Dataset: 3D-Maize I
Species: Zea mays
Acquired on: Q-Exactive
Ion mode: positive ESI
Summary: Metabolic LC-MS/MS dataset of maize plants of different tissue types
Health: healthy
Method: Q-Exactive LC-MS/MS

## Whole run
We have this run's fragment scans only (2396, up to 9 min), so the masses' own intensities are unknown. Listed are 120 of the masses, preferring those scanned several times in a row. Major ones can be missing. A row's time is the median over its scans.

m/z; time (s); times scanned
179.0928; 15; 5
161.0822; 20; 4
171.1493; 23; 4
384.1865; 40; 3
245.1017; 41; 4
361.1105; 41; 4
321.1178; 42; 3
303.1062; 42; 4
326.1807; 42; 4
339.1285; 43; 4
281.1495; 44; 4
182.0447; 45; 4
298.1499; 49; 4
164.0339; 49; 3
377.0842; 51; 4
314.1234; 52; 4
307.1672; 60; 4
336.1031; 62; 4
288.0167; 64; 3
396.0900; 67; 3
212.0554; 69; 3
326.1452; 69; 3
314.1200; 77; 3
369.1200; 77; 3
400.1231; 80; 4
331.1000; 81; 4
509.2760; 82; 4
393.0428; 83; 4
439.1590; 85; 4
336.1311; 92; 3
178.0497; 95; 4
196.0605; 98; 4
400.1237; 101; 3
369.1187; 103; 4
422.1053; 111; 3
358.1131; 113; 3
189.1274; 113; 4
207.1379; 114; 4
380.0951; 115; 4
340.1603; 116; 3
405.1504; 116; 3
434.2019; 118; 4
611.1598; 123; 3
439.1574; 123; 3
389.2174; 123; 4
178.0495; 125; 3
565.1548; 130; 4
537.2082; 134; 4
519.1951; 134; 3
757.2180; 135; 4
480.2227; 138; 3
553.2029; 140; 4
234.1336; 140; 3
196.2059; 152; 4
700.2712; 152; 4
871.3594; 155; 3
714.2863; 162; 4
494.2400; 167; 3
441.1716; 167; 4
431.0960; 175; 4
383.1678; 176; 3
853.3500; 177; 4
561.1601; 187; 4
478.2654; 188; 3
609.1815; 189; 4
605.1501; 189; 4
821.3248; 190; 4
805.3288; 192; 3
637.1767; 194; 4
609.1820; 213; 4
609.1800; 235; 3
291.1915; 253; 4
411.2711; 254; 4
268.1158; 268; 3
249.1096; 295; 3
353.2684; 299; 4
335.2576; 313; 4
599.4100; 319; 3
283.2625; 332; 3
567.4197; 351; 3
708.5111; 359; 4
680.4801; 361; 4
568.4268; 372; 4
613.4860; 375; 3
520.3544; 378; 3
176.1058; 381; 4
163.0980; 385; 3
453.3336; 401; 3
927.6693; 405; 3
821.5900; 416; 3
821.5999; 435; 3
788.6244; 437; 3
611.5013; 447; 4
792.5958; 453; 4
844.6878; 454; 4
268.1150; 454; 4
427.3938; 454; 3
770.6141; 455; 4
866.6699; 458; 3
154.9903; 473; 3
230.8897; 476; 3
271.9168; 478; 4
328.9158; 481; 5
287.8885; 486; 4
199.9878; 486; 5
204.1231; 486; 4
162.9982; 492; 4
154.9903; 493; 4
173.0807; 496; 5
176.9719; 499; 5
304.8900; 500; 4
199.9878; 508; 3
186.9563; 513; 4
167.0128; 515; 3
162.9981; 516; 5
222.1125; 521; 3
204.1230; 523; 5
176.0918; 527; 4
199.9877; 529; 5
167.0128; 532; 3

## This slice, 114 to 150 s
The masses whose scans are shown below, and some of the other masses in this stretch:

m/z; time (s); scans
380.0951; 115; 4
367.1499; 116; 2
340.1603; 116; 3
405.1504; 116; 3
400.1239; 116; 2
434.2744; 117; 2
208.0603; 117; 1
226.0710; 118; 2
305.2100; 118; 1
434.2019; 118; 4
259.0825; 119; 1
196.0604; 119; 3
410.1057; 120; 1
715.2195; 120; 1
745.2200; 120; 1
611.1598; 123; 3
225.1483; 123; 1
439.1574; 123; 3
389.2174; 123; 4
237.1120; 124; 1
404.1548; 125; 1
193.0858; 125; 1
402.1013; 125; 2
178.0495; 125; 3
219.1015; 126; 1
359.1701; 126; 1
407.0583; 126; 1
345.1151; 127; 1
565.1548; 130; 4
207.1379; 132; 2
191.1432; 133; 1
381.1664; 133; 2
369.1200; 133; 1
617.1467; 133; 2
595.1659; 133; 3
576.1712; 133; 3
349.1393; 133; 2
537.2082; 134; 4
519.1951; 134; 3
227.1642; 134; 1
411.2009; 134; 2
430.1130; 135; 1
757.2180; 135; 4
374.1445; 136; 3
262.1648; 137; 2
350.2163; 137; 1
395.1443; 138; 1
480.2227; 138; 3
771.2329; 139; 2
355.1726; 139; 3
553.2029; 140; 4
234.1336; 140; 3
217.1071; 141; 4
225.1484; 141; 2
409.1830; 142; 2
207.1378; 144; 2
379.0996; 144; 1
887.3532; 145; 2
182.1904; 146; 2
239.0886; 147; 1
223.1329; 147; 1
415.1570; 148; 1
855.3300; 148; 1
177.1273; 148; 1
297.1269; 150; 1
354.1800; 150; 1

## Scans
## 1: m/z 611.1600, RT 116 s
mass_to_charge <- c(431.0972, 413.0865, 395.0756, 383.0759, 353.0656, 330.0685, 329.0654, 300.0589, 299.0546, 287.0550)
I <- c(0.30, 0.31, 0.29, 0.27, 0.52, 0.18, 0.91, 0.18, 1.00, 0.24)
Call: Ion formula C27H31O16+; adduct and structure open. Likely class: Flavonoids.
Peak formulas, by exact mass: m/z 287.0550 C15H11O6+; m/z 299.0546 C16H11O6+; m/z 329.0654 C17H13O7+; m/z 353.0656 C19H13O7+; m/z 383.0759 C20H15O8+; m/z 413.0865 C21H17O9+ loss of C6H14O7; m/z 431.0972 C21H19O10+ loss of C6H12O6

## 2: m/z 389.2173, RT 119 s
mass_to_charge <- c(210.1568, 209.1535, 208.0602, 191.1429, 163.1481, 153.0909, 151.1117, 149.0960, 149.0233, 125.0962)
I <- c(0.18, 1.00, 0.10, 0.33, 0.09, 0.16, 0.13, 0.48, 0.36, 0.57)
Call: Ion C19H33O8+, likely [M+H]+ of C19H32O8; structure open.
Peak formulas, by exact mass: m/z 125.0962 C8H13O+; m/z 149.0233 C8H5O3+; m/z 149.0960 C10H13O+; m/z 151.1117 C10H15O+; m/z 153.0909 C9H13O2+; m/z 163.1481 C12H19+; m/z 191.1429 C13H19O+ loss of C6H14O7; m/z 209.1535 C13H21O2+ loss of C6H12O6

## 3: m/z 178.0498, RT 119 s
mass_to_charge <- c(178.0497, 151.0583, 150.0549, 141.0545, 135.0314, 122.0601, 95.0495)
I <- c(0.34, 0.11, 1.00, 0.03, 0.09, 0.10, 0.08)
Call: Ion formula C9H8NO3+; adduct and structure open. Possibly formed in the source.
Peak formulas, by exact mass: m/z 95.0495 C6H7O+ loss of C3HNO2; m/z 122.0601 C7H8NO+ loss of C2O2; m/z 150.0549 C8H8NO2+ loss of CO; m/z 178.0497 C9H8NO3+ precursor

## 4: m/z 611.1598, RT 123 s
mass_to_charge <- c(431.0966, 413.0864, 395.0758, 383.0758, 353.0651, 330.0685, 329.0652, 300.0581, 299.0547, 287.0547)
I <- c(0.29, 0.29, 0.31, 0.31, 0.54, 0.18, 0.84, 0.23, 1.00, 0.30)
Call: Ion formula C27H31O16+; adduct and structure open.
Peak formulas, by exact mass: m/z 287.0547 C15H11O6+; m/z 299.0547 C16H11O6+; m/z 329.0652 C17H13O7+; m/z 353.0651 C19H13O7+; m/z 383.0758 C20H15O8+; m/z 413.0864 C21H17O9+ loss of C6H14O7; m/z 431.0966 C21H19O10+ loss of C6H12O6

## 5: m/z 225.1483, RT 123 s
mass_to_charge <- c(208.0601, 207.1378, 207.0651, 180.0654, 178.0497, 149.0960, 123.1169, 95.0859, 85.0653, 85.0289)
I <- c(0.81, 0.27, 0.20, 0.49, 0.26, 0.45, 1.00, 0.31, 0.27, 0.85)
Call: Ion C13H21O3+, likely [M+H]+ of C13H20O3; structure open.
Peak formulas, by exact mass: m/z 85.0289 C4H5O2+ loss of C9H16O; m/z 85.0653 C5H9O+ loss of C8H12O2; m/z 95.0859 C7H11+ loss of C6H10O3; m/z 123.1169 C9H15+ loss of C4H6O3; m/z 149.0960 C10H13O+ loss of C3H8O2; m/z 207.1378 C13H19O2+ loss of H2O

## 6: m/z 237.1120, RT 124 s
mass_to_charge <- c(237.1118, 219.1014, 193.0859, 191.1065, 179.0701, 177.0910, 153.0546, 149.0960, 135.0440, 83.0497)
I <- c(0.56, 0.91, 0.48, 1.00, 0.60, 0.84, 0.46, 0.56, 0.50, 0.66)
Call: Ion formula C13H17O4+; adduct and structure open.
Peak formulas, by exact mass: m/z 83.0497 C5H7O+ loss of C8H10O3; m/z 135.0440 C8H7O2+ loss of C5H10O2; m/z 149.0960 C10H13O+ loss of C3H4O3; m/z 153.0546 C8H9O3+ loss of C5H8O; m/z 177.0910 C11H13O2+ loss of C2H4O2; m/z 179.0701 C10H11O3+ loss of C3H6O; m/z 191.1065 C12H15O2+ loss of CH2O2; m/z 193.0859 C11H13O3+ loss of C2H4O; m/z 219.1014 C13H15O3+ loss of H2O; m/z 237.1118 C13H17O4+ precursor

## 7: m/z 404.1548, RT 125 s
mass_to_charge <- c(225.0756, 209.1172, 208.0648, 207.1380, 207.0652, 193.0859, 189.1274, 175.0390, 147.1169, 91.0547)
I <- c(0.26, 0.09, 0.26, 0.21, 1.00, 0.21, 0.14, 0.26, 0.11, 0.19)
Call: [M+NH4]+ of C17H22O10; a weak lead is Sinapic acid O-glucoside, COc1cc(C=CC(=O)O)cc(OC)c1OC1OC(CO)C(O)C(O)C1O or something close to it.
Peak formulas, by exact mass: m/z 91.0547 C7H7+; m/z 147.1169 C11H15+; m/z 175.0390 C10H7O3+; m/z 189.1274 C13H17O+; m/z 193.0859 C11H13O3+; m/z 207.0652 C11H11O4+ loss of C6H15NO6; m/z 207.1380 C13H19O2+ loss of C4H7NO8; m/z 209.1172 C12H17O3+ loss of C5H9NO7; m/z 225.0756 C11H13O5+ loss of C6H13NO5
Chance of each structure for C17H22O10 [M+NH4]+: Sinapoylhexoside, COc1cc(C=CC(=O)OC2OC(CO)C(O)C(O)C2O)cc(OC)c1O, p=0.18; Sinapic acid O-glucoside, COc1cc(C=CC(=O)O)cc(OC)c1OC1OC(CO)C(O)C(O)C1O, p=0.18; none of these, p=0.64

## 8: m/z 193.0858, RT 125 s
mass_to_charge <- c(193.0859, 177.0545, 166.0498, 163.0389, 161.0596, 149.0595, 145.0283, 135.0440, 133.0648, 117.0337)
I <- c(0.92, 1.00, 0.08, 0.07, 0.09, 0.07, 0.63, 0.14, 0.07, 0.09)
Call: Ion formula C11H13O3+; adduct and structure open.
Peak formulas, by exact mass: m/z 117.0337 C8H5O+ loss of C3H8O2; m/z 133.0648 C9H9O+ loss of C2H4O2; m/z 135.0440 C8H7O2+ loss of C3H6O; m/z 145.0283 C9H5O2+; m/z 149.0595 C9H9O2+ loss of C2H4O; m/z 161.0596 C10H9O2+ loss of CH4O; m/z 163.0389 C9H7O3+ loss of C2H6; m/z 177.0545 C10H9O3+ loss of CH4; m/z 193.0859 C11H13O3+ precursor

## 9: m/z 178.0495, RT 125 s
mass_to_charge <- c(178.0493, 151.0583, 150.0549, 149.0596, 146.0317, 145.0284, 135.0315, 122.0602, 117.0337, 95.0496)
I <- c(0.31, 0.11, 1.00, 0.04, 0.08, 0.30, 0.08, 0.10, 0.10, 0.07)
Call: Ion formula C9H8NO3+; adduct and structure open.
Peak formulas, by exact mass: m/z 95.0496 C6H7O+ loss of C3HNO2; m/z 117.0337 C8H5O+ loss of CH3NO2; m/z 122.0602 C7H8NO+ loss of C2O2; m/z 150.0549 C8H8NO2+ loss of CO; m/z 178.0493 C9H8NO3+ precursor

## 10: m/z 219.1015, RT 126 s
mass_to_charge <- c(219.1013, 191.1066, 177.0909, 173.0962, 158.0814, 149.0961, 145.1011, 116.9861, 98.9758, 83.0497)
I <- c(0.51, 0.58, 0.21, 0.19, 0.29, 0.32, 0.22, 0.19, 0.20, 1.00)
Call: Ion formula C13H15O3+; adduct and structure open.
Peak formulas, by exact mass: m/z 83.0497 C5H7O+ loss of C8H8O2; m/z 145.1011 C11H13+ loss of C2H2O3; m/z 149.0961 C10H13O+ loss of C3H2O2; m/z 173.0962 C12H13O+ loss of CH2O2; m/z 177.0909 C11H13O2+ loss of C2H2O; m/z 191.1066 C12H15O2+ loss of CO; m/z 219.1013 C13H15O3+ precursor

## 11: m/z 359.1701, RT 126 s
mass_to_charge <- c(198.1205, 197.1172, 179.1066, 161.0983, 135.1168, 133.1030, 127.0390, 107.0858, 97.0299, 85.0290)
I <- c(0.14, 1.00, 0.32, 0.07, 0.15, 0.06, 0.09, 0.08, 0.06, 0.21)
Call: [M+H]+ of C17H26O8; a weak lead is CC1(C)CC(OC2OC(CO)C(O)C(O)C2O)CC2(C)OC(=O)C=C12 or something close to it.
Peak formulas, by exact mass: m/z 85.0290 C4H5O2+; m/z 107.0858 C8H11+; m/z 127.0390 C6H7O3+; m/z 135.1168 C10H15+; m/z 179.1066 C11H15O2+ loss of C6H12O6; m/z 197.1172 C11H17O3+ loss of C6H10O5

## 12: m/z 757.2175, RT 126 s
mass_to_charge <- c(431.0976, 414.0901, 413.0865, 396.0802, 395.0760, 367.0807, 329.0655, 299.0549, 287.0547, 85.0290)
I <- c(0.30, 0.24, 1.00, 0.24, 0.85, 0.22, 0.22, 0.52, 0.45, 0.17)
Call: Ion formula C33H41O20+; adduct and structure open.
Peak formulas, by exact mass: m/z 85.0290 C4H5O2+; m/z 287.0547 C15H11O6+; m/z 299.0549 C16H11O6+; m/z 329.0655 C17H13O7+; m/z 367.0807 C20H15O7+; m/z 395.0760 C21H15O8+; m/z 413.0865 C21H17O9+; m/z 431.0976 C21H19O10+

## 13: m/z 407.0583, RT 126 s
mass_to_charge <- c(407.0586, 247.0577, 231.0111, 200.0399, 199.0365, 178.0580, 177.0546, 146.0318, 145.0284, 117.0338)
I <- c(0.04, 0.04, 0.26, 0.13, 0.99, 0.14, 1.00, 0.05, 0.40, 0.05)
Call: Ion C16H16NaO11+, likely [M+Na]+ of C16H16O11; structure open.
Peak formulas, by exact mass: m/z 117.0338 C8H5O+; m/z 145.0284 C9H5O2+; m/z 177.0546 C10H9O3+; m/z 199.0365 C10H8NaO3+; m/z 231.0111 C6H8NaO8+ loss of C10H8O3; m/z 407.0586 C16H16NaO11+ precursor
Chance of each structure for C16H16O11 [M+Na]+: 2-Feruloylhydroxycitric acid, COc1cc(C=CC(=O)OC(C(=O)O)C(O)(CC(=O)O)C(=O)O)ccc1O, p=0.45; none of these, p=0.55

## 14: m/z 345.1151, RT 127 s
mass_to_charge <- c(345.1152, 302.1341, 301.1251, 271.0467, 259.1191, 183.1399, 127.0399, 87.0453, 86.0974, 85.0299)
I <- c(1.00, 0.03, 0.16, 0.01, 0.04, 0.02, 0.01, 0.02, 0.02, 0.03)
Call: Losses from the precursor: CO2 to 301.1251. Small ions: 127.0399 C6H7O3+, 86.0974 C5H12N+. No formula scored well. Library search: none.

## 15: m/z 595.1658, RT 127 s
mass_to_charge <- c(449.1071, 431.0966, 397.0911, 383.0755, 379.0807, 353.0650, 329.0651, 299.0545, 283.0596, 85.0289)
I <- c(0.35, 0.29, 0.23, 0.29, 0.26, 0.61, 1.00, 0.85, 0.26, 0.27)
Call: Level 3: related to the [M+H]+ ion of isovitexin 2''-O-rhamnoside, CC1OC(OC2C(c3c(O)cc4oc(-c5ccc(O)cc5)cc(=O)c4c3O)OC(CO)C(O)C2O)C(O)C(O)C1O, with +O (+15.9949 Da). That gives C27H30O15 ([M+H]+). Most simply an extra oxygen (hydroxylated or oxidized form), position undetermined. Treat the relationship as a lead only.
Peak formulas, by exact mass: m/z 85.0289 C4H5O2+; m/z 283.0596 C16H11O5+; m/z 299.0545 C16H11O6+; m/z 329.0651 C17H13O7+; m/z 353.0650 C19H13O7+; m/z 383.0755 C20H15O8+; m/z 397.0911 C21H17O8+ loss of C6H14O7; m/z 431.0966 C21H19O10+ loss of C6H12O5; m/z 449.1071 C21H21O11+ loss of C6H10O4

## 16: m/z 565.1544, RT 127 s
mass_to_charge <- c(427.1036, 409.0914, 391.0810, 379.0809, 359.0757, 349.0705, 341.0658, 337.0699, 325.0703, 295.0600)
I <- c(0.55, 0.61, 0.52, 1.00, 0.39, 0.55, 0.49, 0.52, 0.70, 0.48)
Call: C26H28O14, [M+H]+: Isoschaftoside or an isomer (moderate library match). O=c1cc(-c2ccc(O)cc2)oc2c(C3OC(CO)C(O)C(O)C3O)c(O)c(C3OCC(O)C(O)C3O)c(O)c12.
Peak formulas, by exact mass: m/z 295.0600 C17H11O5+; m/z 325.0703 C18H13O6+; m/z 337.0699 C19H13O6+; m/z 427.1036 C22H19O9+ loss of C4H10O5

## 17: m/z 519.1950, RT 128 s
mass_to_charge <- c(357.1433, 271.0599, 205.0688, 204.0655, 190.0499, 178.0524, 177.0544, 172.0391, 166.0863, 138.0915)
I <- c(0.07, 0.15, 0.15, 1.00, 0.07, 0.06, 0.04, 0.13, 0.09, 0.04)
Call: Ion formula probably C25H31N2O10+. Another ion of the same compound would help confirm this.
Peak formulas, by exact mass: m/z 138.0915 C8H12NO+; m/z 166.0863 C9H12NO2+; m/z 172.0391 C10H6NO2+; m/z 177.0544 C10H9O3+; m/z 190.0499 C10H8NO3+; m/z 204.0655 C11H10NO3+; m/z 271.0599 C15H11O5+

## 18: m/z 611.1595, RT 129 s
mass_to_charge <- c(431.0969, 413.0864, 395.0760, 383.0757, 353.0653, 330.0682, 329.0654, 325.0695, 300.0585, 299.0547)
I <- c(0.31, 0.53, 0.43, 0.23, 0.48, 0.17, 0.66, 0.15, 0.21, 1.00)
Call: Ion formula C27H31O16+; adduct and structure open. Likely class: Flavonoids.
Peak formulas, by exact mass: m/z 299.0547 C16H11O6+; m/z 329.0654 C17H13O7+; m/z 353.0653 C19H13O7+; m/z 383.0757 C20H15O8+; m/z 413.0864 C21H17O9+ loss of C6H14O7; m/z 431.0969 C21H19O10+ loss of C6H12O6

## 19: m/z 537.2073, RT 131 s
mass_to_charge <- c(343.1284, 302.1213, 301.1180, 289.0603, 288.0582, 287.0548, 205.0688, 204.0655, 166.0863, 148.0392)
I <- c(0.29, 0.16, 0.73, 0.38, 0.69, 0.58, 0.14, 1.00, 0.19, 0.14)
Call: Ion formula probably C25H33N2O11+. A better scan would help confirm this.
Peak formulas, by exact mass: m/z 148.0392 C8H6NO2+; m/z 166.0863 C9H12NO2+; m/z 204.0655 C11H10NO3+; m/z 287.0548 C15H11O6+; m/z 289.0603 C17H9N2O3+; m/z 301.1180 C16H17N2O4+; m/z 343.1284 C18H19N2O5+ loss of C7H14O6

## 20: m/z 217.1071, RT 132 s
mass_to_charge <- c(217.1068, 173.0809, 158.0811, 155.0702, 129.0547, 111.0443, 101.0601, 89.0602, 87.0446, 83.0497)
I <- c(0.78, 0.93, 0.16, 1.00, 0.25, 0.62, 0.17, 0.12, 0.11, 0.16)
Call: Ion formula C10H17O5+; adduct and structure open.
Peak formulas, by exact mass: m/z 83.0497 C5H7O+ loss of C5H10O4; m/z 87.0446 C4H7O2+ loss of C6H10O3; m/z 89.0602 C4H9O2+ loss of C6H8O3; m/z 101.0601 C5H9O2+ loss of C5H8O3; m/z 111.0443 C6H7O2+ loss of C4H10O3; m/z 129.0547 C6H9O3+ loss of C4H8O2; m/z 155.0702 C8H11O3+ loss of C2H6O2; m/z 173.0809 C8H13O4+ loss of C2H4O; m/z 217.1068 C10H17O5+ precursor

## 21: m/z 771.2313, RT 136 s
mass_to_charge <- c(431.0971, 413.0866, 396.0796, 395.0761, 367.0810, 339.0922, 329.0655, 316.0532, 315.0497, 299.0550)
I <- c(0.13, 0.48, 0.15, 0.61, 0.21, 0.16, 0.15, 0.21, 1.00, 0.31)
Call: Ion C34H43O20+, likely [M+H]+ of C34H42O20; structure open.
Peak formulas, by exact mass: m/z 299.0550 C16H11O6+; m/z 315.0497 C16H11O7+; m/z 329.0655 C17H13O7+; m/z 339.0922 C12H19O11+; m/z 367.0810 C20H15O7+; m/z 395.0761 C21H15O8+; m/z 413.0866 C21H17O9+; m/z 431.0971 C21H19O10+

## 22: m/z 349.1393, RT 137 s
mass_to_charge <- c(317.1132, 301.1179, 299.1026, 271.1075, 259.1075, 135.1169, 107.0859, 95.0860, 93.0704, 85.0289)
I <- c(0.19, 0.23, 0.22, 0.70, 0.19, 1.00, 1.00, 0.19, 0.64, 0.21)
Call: Ion C17H21N2O6+, likely [M+H]+ of C17H20N2O6; structure open. A better scan would help confirm this.
Peak formulas, by exact mass: m/z 85.0289 C4H5O2+; m/z 93.0704 C7H9+; m/z 95.0860 C7H11+; m/z 107.0859 C8H11+; m/z 135.1169 C10H15+; m/z 259.1075 C14H15N2O3+ loss of C3H6O3; m/z 271.1075 C15H15N2O3+ loss of C2H6O3; m/z 299.1026 C16H15N2O4+; m/z 301.1179 C16H17N2O4+ loss of CH4O2; m/z 317.1132 C16H17N2O5+ loss of CH4O

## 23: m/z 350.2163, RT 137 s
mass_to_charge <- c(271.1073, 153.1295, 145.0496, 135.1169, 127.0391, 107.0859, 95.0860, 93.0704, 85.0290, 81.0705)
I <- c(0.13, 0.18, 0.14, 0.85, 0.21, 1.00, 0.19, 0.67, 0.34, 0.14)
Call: Ion C16H32NO7+, likely [M+NH4]+ of C16H28O7; structure open.
Peak formulas, by exact mass: m/z 81.0705 C6H9+; m/z 85.0290 C4H5O2+; m/z 93.0704 C7H9+; m/z 95.0860 C7H11+; m/z 107.0859 C8H11+; m/z 127.0391 C6H7O3+; m/z 135.1169 C10H15+; m/z 145.0496 C6H9O4+
Chance of each structure for C16H28O7 [M+NH4]+: CC(C)C1(OC2OC(CO)C(O)C(O)C2O)CC=C(CO)CC1, p=0.05; CC(C)=CCC(O)C(C)=CCOC1OC(CO)C(O)C(O)C1O, p=0.05; none of these, p=0.90

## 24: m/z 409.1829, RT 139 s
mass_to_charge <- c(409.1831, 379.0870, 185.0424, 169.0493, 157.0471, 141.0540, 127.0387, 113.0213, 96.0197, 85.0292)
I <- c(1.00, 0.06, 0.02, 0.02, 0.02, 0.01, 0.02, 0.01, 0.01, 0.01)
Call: Ion C19H30NaO8+, likely [M+Na]+ of C19H30O8; structure open.
Peak formulas, by exact mass: m/z 85.0292 C4H5O2+; m/z 113.0213 C3H6NaO3+; m/z 127.0387 C6H7O3+; m/z 141.0540 C7H9O3+; m/z 157.0471 C5H10NaO4+; m/z 169.0493 C8H9O4+; m/z 185.0424 C6H10NaO5+; m/z 409.1831 C19H30NaO8+ precursor

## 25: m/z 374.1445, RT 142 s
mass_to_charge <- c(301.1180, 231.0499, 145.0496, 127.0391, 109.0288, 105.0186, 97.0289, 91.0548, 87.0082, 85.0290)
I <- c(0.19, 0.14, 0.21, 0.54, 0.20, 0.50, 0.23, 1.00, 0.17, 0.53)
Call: Ion formula C16H24NO9+; adduct and structure open. Likely class: Organooxygen compounds.
Peak formulas, by exact mass: m/z 85.0290 C4H5O2+; m/z 87.0082 C3H3O3+; m/z 91.0548 C7H7+; m/z 97.0289 C5H5O2+; m/z 105.0186 C3H5O4+; m/z 109.0288 C6H5O2+; m/z 127.0391 C6H7O3+; m/z 145.0496 C6H9O4+; m/z 231.0499 C9H11O7+ loss of C7H13NO2

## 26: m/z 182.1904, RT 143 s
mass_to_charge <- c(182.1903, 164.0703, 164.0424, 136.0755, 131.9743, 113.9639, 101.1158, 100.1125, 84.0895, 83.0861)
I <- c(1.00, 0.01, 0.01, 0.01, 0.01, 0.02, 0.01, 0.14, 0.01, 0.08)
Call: Ion formula C12H24N+; adduct and structure open. Likely class: Organonitrogen compounds.
Peak formulas, by exact mass: m/z 83.0861 C6H11+ loss of C6H13N; m/z 100.1125 C6H14N+ loss of C6H10; m/z 182.1903 C12H24N+ precursor

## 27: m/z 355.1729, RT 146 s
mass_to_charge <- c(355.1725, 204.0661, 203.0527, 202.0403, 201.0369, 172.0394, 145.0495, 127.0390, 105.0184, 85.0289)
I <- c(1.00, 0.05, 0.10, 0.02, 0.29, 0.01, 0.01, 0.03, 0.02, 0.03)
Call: Comes out with scan 23, and the two masses fit one molecule, C16H28O7, as [M+NH4]+ there and [M+Na]+ here. That would make the ion C16H28NaO7+.
Peak formulas, by exact mass: m/z 85.0289 C4H5O2+; m/z 105.0184 C3H5O4+; m/z 127.0390 C6H7O3+; m/z 145.0495 C6H9O4+; m/z 201.0369 C6H10NaO6+ loss of C10H18O; m/z 203.0527 C6H12NaO6+ loss of C10H16O; m/z 355.1725 C16H28NaO7+ precursor
Chance of each structure for C16H28O7 [M+Na]+: C=CC(C)(CCC=C(C)CO)OC1OC(CO)C(O)C(O)C1O, p=0.06; C=CC(C)(O)CCC=C(C)COC1OC(CO)C(O)C(O)C1O, p=0.04; none of these, p=0.90

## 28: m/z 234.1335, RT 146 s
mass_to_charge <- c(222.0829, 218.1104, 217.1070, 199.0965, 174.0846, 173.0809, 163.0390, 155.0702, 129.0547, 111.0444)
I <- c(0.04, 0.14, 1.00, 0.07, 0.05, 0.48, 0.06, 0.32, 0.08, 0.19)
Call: Ion formula C10H20NO5+; adduct and structure open.
Peak formulas, by exact mass: m/z 111.0444 C6H7O2+; m/z 129.0547 C6H9O3+ loss of C4H11NO2; m/z 155.0702 C8H11O3+; m/z 173.0809 C8H13O4+ loss of C2H7NO; m/z 199.0965 C10H15O4+ loss of H2O + NH3; m/z 217.1070 C10H17O5+ loss of NH3

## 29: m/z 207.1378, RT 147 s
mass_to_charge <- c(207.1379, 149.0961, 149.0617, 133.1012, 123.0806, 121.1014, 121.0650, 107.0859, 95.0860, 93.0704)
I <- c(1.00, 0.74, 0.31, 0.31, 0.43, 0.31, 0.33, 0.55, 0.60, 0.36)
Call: Ion formula C13H19O2+; adduct and structure open.
Peak formulas, by exact mass: m/z 93.0704 C7H9+ loss of C6H10O2; m/z 95.0860 C7H11+ loss of C6H8O2; m/z 107.0859 C8H11+ loss of C5H8O2; m/z 121.0650 C8H9O+ loss of C5H10O; m/z 121.1014 C9H13+ loss of C4H6O2; m/z 123.0806 C8H11O+ loss of C5H8O; m/z 133.1012 C10H13+ loss of C3H6O2; m/z 149.0961 C10H13O+ loss of C3H6O; m/z 207.1379 C13H19O2+ precursor

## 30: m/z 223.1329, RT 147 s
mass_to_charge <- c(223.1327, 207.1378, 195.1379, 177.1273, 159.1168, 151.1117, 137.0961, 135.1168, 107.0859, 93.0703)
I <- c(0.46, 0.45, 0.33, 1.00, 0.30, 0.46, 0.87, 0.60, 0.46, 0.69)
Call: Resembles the [M+H-H2O]+ spectrum of 5-(6-Methyl-6-hydroxyheptyl)furan-2(5H)-one (CC(C)(O)CCCCCC1C=CC(=O)O1, m/z 195.1380); the precursor differs by +CO. Ion formula C13H19O3+. The formula is firmer than the structure.
Peak formulas, by exact mass: m/z 93.0703 C7H9+ loss of C6H10O3; m/z 107.0859 C8H11+ loss of C5H8O3; m/z 135.1168 C10H15+ loss of C3H4O3; m/z 137.0961 C9H13O+ loss of C4H6O2; m/z 151.1117 C10H15O+ loss of C3H4O2; m/z 159.1168 C12H15+ loss of CH2O2 + H2O; m/z 177.1273 C12H17O+ loss of CH2O2; m/z 195.1379 C12H19O2+ loss of CO; m/z 223.1327 C13H19O3+ precursor

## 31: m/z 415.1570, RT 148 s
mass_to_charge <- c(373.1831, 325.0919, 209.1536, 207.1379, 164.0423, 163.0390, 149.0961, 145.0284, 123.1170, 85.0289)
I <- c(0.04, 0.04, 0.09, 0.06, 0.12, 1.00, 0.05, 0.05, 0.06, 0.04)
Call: Ion C19H27O10+, likely [M+H]+ of C19H26O10; structure open. Likely class: Fatty Acyls.
Peak formulas, by exact mass: m/z 85.0289 C4H5O2+; m/z 123.1170 C9H15+; m/z 145.0284 C9H5O2+; m/z 149.0961 C10H13O+; m/z 163.0390 C9H7O3+; m/z 207.1379 C13H19O2+; m/z 209.1536 C13H21O2+

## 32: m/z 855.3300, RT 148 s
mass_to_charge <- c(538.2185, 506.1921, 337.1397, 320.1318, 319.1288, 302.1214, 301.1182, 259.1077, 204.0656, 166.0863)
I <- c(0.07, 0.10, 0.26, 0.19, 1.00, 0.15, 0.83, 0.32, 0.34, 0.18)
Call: Ion C41H51N4O16+, likely [M+H]+ of C41H50N4O16; structure open.
Peak formulas, by exact mass: m/z 166.0863 C9H12NO2+; m/z 204.0656 C11H10NO3+; m/z 259.1077 C14H15N2O3+; m/z 301.1182 C16H17N2O4+; m/z 319.1288 C16H19N2O5+; m/z 337.1397 C16H21N2O6+; m/z 506.1921 C27H28N3O7+; m/z 538.2185 C28H32N3O8+

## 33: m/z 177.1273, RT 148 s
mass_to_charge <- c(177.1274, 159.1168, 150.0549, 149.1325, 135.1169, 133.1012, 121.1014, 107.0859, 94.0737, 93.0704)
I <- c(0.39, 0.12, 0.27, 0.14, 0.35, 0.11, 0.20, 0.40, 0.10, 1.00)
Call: Ion formula C12H17O+; adduct and structure open.
Peak formulas, by exact mass: m/z 93.0704 C7H9+ loss of C5H8O; m/z 107.0859 C8H11+ loss of C4H6O; m/z 121.1014 C9H13+ loss of C3H4O; m/z 133.1012 C10H13+ loss of C2H4O; m/z 135.1169 C10H15+ loss of C2H2O; m/z 149.1325 C11H17+ loss of CO; m/z 159.1168 C12H15+ loss of H2O; m/z 177.1274 C12H17O+ precursor

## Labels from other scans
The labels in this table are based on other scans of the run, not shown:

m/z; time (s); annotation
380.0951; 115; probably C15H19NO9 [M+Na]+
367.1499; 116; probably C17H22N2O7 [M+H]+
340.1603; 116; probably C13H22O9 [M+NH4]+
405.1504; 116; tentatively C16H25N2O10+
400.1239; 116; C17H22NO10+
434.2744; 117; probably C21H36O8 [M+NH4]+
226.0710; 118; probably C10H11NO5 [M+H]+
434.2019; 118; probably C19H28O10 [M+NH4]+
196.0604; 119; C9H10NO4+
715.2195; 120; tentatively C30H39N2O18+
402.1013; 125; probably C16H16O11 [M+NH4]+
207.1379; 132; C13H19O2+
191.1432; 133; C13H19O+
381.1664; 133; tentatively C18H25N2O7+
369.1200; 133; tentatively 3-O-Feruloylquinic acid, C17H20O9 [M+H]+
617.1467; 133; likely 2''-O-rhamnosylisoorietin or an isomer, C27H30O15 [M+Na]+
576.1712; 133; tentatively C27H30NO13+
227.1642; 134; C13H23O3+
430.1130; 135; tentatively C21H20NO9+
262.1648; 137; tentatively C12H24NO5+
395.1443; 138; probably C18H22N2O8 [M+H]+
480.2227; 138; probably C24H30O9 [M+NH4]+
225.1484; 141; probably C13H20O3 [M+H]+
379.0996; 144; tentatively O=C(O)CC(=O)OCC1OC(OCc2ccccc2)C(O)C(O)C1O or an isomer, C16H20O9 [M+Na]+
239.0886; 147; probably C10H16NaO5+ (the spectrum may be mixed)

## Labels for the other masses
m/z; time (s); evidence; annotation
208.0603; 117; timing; probably [M+H-H2O]+ of the molecule that gives 226.0710 (C10H11NO5)
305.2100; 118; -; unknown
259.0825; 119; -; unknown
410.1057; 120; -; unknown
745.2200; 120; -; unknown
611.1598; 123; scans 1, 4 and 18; C27H31O16+
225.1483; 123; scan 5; probably C13H20O3 [M+H]+
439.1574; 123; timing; probably [M+Na]+ of the molecule that gives 434.2019 (C19H28O10)
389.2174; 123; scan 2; probably C19H32O8 [M+H]+
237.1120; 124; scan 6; C13H17O4+
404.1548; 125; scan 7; tentatively Sinapic acid O-glucoside or an isomer, C17H22O10 [M+NH4]+
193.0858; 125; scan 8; C11H13O3+
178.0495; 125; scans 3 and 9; C9H8NO3+
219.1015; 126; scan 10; C13H15O3+
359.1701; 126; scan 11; tentatively CC1(C)CC(OC2OC(CO)C(O)C(O)C2O)CC2(C)OC(=O)C=C12 or an isomer, C17H26O8 [M+H]+
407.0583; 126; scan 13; probably C16H16O11 [M+Na]+
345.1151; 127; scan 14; unknown
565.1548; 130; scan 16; tentatively Isoschaftoside or an isomer, C26H28O14 [M+H]+
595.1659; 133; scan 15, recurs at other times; probably C27H30O15 [M+H]+ (perhaps background, or a peak's tail)
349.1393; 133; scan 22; probably C17H20N2O6 [M+H]+
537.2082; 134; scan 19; tentatively C25H33N2O11+
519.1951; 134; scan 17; tentatively C25H31N2O10+
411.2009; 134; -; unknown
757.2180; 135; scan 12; C33H41O20+
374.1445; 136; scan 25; C16H24NO9+
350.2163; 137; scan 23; probably C16H28O7 [M+NH4]+
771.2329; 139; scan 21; probably C34H42O20 [M+H]+
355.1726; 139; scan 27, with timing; probably [M+Na]+ of the molecule that gives 350.2163 (C16H28O7)
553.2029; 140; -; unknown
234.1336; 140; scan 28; C10H20NO5+
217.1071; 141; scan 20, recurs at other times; C10H17O5+ (perhaps background, or a peak's tail)
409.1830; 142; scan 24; probably C19H30O8 [M+Na]+
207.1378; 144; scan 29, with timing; probably [M+H-H2O]+ of the molecule that gives 225.1484 (C13H20O3)
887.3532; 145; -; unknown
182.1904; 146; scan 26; C12H24N+
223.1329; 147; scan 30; C13H19O3+
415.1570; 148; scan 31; probably C19H26O10 [M+H]+
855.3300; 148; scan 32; probably C41H50N4O16 [M+H]+
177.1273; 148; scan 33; C12H17O+
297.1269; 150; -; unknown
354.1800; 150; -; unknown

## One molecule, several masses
- At 118 s, 2 masses probably come from one molecule, C10H11NO5: 226.0710 [M+H]+ and 208.0603 [M+H-H2O]+.
- At 118 s, 2 masses probably come from one molecule, C19H28O10: 434.2019 [M+NH4]+ and 439.1574 [M+Na]+.
- At 137 s, 2 masses probably come from one molecule, C16H28O7: 350.2163 [M+NH4]+ and 355.1726 [M+Na]+.
- At 141 s, 2 masses probably come from one molecule, C13H20O3: 225.1484 [M+H]+ and 207.1378 [M+H-H2O]+.